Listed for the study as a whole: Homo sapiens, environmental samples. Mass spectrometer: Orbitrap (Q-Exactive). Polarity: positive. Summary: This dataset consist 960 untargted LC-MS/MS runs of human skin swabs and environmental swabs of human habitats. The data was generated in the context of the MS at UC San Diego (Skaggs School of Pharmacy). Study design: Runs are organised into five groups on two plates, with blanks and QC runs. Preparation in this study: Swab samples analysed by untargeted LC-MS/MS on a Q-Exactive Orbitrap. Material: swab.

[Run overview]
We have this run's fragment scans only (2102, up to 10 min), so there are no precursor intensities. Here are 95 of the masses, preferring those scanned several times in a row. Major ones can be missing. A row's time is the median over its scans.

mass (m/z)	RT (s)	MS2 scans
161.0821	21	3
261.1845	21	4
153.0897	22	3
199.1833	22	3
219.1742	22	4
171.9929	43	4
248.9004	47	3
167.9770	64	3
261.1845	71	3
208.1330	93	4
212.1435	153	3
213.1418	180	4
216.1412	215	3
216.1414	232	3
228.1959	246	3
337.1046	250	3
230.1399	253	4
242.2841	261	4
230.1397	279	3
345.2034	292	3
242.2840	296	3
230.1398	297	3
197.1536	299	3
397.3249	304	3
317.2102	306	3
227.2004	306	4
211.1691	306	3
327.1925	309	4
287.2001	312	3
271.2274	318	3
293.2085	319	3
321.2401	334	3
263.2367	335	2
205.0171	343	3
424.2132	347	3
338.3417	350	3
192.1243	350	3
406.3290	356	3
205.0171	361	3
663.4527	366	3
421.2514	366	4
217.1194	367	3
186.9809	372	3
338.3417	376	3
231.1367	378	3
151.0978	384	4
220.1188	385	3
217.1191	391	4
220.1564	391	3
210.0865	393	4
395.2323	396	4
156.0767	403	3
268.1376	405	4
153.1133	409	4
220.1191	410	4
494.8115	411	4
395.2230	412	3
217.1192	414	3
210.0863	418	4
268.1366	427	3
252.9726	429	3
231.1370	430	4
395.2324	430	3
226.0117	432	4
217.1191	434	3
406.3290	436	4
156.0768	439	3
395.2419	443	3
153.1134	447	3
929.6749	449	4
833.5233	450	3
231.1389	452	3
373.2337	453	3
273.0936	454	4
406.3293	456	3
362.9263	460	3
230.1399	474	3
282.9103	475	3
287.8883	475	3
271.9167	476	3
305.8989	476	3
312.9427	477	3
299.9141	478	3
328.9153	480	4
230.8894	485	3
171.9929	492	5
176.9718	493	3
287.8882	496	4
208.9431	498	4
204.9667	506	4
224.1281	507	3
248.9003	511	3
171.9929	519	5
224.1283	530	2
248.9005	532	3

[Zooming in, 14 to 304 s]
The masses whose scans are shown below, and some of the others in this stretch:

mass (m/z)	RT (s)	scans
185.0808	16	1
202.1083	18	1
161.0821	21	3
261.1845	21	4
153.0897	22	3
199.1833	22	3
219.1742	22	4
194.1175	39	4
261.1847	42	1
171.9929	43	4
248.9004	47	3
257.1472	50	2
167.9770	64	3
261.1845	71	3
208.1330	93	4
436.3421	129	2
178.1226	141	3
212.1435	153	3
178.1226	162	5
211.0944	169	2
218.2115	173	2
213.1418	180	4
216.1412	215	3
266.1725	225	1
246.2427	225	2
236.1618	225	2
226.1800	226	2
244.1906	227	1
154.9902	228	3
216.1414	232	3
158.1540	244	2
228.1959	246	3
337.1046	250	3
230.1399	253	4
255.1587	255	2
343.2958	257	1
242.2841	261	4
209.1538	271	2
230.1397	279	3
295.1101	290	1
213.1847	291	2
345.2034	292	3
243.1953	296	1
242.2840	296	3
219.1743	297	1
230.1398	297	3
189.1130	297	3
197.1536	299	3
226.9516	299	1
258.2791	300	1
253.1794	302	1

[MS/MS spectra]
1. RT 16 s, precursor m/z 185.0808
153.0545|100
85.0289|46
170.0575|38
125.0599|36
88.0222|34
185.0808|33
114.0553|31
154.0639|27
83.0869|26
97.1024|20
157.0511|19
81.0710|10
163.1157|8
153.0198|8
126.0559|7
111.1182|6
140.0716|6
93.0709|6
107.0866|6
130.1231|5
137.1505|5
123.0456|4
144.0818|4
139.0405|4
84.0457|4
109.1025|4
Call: C9H13O4+; most likely C9H12O4 as [M+H]+. No structure assigned. Estimated probability 0.94. Likely class: Phenols.
Assigned peaks:
m/z 185.0808 precursor
m/z 170.0575 C8H10O4+•
m/z 153.0545 C8H9O3+ (CH4O lost)
m/z 125.0599 C7H9O2+ (C2H4O2 lost)
m/z 107.0866 C8H11+ (CH2O4 lost)
m/z 93.0709 C7H9+ (C2H4O4 lost)
m/z 85.0289 C4H5O2+ (C5H8O2 lost)
m/z 81.0710 C6H9+ (C3H4O4 lost)

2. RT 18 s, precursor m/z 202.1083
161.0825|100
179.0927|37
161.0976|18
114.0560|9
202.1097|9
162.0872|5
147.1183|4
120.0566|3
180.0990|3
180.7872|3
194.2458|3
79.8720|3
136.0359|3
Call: The ion is C10H12N5+. Estimated probability 0.99.
Assigned peaks:
m/z 202.1097 precursor
m/z 161.0825 C8H9N4+ (C2H3N lost)

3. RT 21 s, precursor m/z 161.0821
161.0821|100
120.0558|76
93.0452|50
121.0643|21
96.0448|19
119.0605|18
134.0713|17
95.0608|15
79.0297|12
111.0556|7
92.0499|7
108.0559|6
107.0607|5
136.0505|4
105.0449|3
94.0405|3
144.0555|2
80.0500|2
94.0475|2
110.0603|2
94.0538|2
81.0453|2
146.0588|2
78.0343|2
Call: The ion is C8H9N4+. Estimated probability 1.00.
Assigned peaks:
m/z 161.0821 precursor
m/z 134.0713 C7H8N3+ (HCN lost)
m/z 121.0643 C6H7N3+•
m/z 120.0558 C6H6N3+ (C2H3N lost)
m/z 119.0605 C7H7N2+ (CH2N2 lost)
m/z 108.0559 C5H6N3+ (C3H3N lost)
m/z 107.0607 C6H7N2+ (C2H2N2 lost)
m/z 105.0449 C6H5N2+ (C2H4N2 lost)
m/z 95.0608 C5H7N2+ (C3H2N2 lost)
m/z 93.0452 C5H5N2+ (C3H4N2 lost)
m/z 92.0499 C6H6N+ (C2H3N3 lost)
m/z 79.0297 C4H3N2+ (C4H6N2 lost)

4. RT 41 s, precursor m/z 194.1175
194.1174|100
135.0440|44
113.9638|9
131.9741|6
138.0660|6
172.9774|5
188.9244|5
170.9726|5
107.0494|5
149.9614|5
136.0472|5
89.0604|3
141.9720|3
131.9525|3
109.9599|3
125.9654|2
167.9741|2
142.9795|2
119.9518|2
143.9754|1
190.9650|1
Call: The ion is C11H16NO2+. Estimated probability 0.99.
Assigned peaks:
m/z 194.1174 precursor
m/z 135.0440 C8H7O2+ (C3H9N lost)
m/z 107.0494 C7H7O+ (C4H9NO lost)

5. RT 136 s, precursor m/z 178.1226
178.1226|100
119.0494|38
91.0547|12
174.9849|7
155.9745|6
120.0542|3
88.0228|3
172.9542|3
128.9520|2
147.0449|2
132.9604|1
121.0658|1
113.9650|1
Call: The ion is C11H16NO+. Estimated probability 1.00.
Assigned peaks:
m/z 178.1226 precursor
m/z 119.0494 C8H7O+ (C3H9N lost)
m/z 91.0547 C7H7+ (C4H9NO lost)

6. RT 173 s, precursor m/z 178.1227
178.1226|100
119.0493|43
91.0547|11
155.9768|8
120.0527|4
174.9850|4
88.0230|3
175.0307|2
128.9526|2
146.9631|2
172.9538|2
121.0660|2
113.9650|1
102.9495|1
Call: The ion is C11H16NO+. Estimated probability 1.00.
Assigned peaks:
m/z 178.1226 precursor
m/z 119.0493 C8H7O+ (C3H9N lost)
m/z 91.0547 C7H7+ (C4H9NO lost)

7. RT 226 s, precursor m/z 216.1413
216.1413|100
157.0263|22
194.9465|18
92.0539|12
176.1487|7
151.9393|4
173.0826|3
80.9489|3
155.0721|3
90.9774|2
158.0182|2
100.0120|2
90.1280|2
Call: Tentative composition C11H22NOS+. A better scan would help confirm this.

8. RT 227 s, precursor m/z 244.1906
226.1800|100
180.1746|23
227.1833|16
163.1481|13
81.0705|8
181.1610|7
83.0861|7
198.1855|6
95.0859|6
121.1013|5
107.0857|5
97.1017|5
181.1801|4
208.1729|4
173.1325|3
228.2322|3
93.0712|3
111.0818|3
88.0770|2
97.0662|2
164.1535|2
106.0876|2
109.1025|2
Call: C13H26NO3+; most likely C13H25NO3 as [M+H]+. No structure assigned. Estimated probability 0.97. Likely class: Fatty Acyls.
Assigned peaks:
m/z 226.1800 C13H24NO2+ (H2O lost)
m/z 198.1855 C12H24NO+ (CH2O2 lost)
m/z 180.1746 C12H22N+ (CH2O2 + H2O lost)
m/z 163.1481 C12H19+
m/z 121.1013 C9H13+
m/z 107.0857 C8H11+
m/z 97.1017 C7H13+ (C6H13NO3 lost)
m/z 95.0859 C7H11+ (C6H15NO3 lost)
m/z 83.0861 C6H11+ (C7H15NO3 lost)
m/z 81.0705 C6H9+ (C7H17NO3 lost)
Chance of each structure for C13H25NO3 [M+H]+:
13-amino-13-oxotridecanoic acid, NC(=O)CCCCCCCCCCCC(=O)O (in silico) 0.21
not listed 0.79

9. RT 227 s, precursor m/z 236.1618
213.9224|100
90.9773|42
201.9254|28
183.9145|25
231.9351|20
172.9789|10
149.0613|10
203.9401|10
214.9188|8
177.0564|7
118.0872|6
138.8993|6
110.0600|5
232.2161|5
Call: Likely inorganic or metal-containing ion. Estimated probability 0.80.

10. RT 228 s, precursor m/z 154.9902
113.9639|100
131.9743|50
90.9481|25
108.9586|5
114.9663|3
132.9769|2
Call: Likely inorganic or metal-containing ion. Estimated probability 0.80.

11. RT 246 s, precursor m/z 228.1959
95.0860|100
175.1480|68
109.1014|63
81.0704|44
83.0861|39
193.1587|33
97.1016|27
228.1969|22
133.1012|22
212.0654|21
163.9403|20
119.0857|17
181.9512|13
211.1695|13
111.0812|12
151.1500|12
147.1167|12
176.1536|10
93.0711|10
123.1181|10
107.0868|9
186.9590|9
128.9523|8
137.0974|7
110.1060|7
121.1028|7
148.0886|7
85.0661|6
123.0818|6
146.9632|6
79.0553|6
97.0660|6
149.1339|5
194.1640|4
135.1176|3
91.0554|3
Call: The ion is C13H26NO2+. Estimated probability 1.00. Likely class: Fatty Acyls.
Assigned peaks:
m/z 228.1969 precursor
m/z 211.1695 C13H23O2+ (NH3 lost)
m/z 193.1587 C13H21O+ (H2O + NH3 lost)
m/z 175.1480 C13H19+ (2 H2O + NH3 lost)
m/z 147.1167 C11H15+
m/z 133.1012 C10H13+
m/z 119.0857 C9H11+
m/z 111.0812 C7H11O+ (C6H15NO lost)
m/z 109.1014 C8H13+ (C5H13NO2 lost)
m/z 97.1016 C7H13+ (C6H13NO2 lost)
m/z 95.0860 C7H11+ (C6H15NO2 lost)
m/z 83.0861 C6H11+ (C7H15NO2 lost)
m/z 81.0704 C6H9+ (C7H17NO2 lost)
m/z 79.0553 C6H7+

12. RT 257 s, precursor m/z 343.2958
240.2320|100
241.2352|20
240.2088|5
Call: The ion is C19H39N2O3+. Estimated probability 1.00. Likely class: Carboxylic acids and derivatives.
Assigned peaks:
m/z 240.2320 C15H30NO+ (C4H9NO2 lost)

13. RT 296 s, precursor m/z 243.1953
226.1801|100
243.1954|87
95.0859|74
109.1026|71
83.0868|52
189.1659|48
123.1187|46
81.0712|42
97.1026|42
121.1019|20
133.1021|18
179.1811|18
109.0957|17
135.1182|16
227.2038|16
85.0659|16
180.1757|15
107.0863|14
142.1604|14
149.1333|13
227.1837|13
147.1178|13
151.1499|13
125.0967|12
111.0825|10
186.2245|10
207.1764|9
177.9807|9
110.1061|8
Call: C14H27O3+; most likely C14H26O3 as [M+H]+. No structure assigned.

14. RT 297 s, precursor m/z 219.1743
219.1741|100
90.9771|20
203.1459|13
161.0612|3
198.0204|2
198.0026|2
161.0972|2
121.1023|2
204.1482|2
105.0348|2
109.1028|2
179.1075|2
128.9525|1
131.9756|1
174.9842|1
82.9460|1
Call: Tentative composition C15H23O+.

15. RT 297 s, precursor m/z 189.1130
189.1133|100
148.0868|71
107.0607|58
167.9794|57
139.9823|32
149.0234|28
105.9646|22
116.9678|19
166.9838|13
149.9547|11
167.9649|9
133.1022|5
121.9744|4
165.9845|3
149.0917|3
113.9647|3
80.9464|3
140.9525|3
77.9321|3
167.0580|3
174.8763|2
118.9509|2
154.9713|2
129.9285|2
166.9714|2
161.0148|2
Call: Tentative composition C9H17O4+. The call may need more than this one scan. Some main peaks are unassigned, so the spectrum may be mixed.

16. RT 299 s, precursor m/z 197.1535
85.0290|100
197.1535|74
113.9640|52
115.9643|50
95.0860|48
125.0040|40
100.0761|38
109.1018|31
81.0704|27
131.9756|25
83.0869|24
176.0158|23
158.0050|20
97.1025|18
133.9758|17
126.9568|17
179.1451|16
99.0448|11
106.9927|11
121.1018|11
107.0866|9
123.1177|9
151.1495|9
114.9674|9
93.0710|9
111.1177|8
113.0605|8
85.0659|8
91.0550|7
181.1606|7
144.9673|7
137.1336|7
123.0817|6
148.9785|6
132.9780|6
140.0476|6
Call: The ion is C12H21O2+.

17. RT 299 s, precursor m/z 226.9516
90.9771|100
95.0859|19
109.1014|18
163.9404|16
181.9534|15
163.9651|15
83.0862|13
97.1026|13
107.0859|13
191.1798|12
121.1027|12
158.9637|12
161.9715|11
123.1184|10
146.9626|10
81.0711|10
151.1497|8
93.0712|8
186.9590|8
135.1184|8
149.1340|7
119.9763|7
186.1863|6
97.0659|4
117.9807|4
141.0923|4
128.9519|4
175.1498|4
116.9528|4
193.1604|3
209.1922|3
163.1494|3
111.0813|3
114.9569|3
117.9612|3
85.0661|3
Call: Likely salt cluster ion. Estimated probability 0.94.

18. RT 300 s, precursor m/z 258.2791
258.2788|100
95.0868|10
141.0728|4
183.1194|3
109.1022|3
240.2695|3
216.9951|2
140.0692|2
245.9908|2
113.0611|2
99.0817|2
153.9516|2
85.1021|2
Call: Tentative composition C16H36NO+.

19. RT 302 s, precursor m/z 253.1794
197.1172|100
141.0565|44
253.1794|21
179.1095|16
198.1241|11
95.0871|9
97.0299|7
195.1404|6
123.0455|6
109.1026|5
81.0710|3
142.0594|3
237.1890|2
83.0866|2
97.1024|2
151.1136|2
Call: C15H25O3+; most likely C15H24O3 as [M+H]+. No structure assigned. A better scan would help confirm this. Estimated probability 0.89.
Assigned peaks:
m/z 253.1794 precursor
m/z 197.1172 C11H17O3+ (C4H8 lost)

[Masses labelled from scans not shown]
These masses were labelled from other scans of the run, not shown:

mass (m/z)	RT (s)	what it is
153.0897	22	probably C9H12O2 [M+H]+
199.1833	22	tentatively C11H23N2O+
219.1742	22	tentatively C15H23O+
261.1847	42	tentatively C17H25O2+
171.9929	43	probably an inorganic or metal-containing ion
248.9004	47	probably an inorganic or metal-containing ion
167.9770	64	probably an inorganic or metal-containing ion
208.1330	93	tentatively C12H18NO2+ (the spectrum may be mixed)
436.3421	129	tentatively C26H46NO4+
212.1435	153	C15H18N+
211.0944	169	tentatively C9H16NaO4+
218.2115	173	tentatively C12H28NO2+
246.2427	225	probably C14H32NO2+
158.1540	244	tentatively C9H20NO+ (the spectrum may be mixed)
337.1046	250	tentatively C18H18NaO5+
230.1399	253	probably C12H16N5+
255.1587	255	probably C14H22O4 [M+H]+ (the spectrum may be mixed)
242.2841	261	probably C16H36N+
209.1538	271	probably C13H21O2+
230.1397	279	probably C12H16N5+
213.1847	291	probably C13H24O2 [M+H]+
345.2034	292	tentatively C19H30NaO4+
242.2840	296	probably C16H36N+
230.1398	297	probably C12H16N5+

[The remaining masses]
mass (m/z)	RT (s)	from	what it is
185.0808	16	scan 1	probably C9H12O4 [M+H]+
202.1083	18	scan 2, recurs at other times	C10H12N5+ (perhaps background, or a peak's tail)
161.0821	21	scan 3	C8H9N4+
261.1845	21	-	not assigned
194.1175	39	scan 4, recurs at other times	C11H16NO2+ (perhaps background, or a peak's tail)
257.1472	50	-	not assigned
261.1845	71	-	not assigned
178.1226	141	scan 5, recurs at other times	C11H16NO+ (perhaps background, or a peak's tail)
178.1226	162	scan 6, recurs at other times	C11H16NO+ (perhaps background, or a peak's tail)
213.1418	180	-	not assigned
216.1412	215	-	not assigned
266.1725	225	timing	probably [M+Na]+ of the molecule that gives 244.1906 (C13H25NO3)
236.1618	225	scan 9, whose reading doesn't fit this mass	not assigned
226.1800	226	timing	probably [M+H-H2O]+ of the molecule that gives 244.1906 (C13H25NO3)
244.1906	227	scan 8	probably C13H25NO3 [M+H]+
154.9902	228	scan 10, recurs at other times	probably an inorganic or metal-containing ion (perhaps background, or a peak's tail)
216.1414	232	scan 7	tentatively C11H22NOS+
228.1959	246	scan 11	C13H26NO2+
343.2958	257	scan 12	C19H39N2O3+
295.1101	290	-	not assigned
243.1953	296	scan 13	probably C14H26O3 [M+H]+
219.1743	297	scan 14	tentatively C15H23O+
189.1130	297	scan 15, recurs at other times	tentatively C9H17O4+ (the spectrum may be mixed) (perhaps background, or a peak's tail)
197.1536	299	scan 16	probably C12H21O2+
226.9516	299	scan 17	probably a salt cluster ion
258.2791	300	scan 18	tentatively C16H36NO+
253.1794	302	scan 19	probably C15H24O3 [M+H]+

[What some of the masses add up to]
- At 227 s, 3 masses probably come from one molecule, C13H25NO3: 244.1906 [M+H]+, 266.1725 [M+Na]+ and 226.1800 [M+H-H2O]+.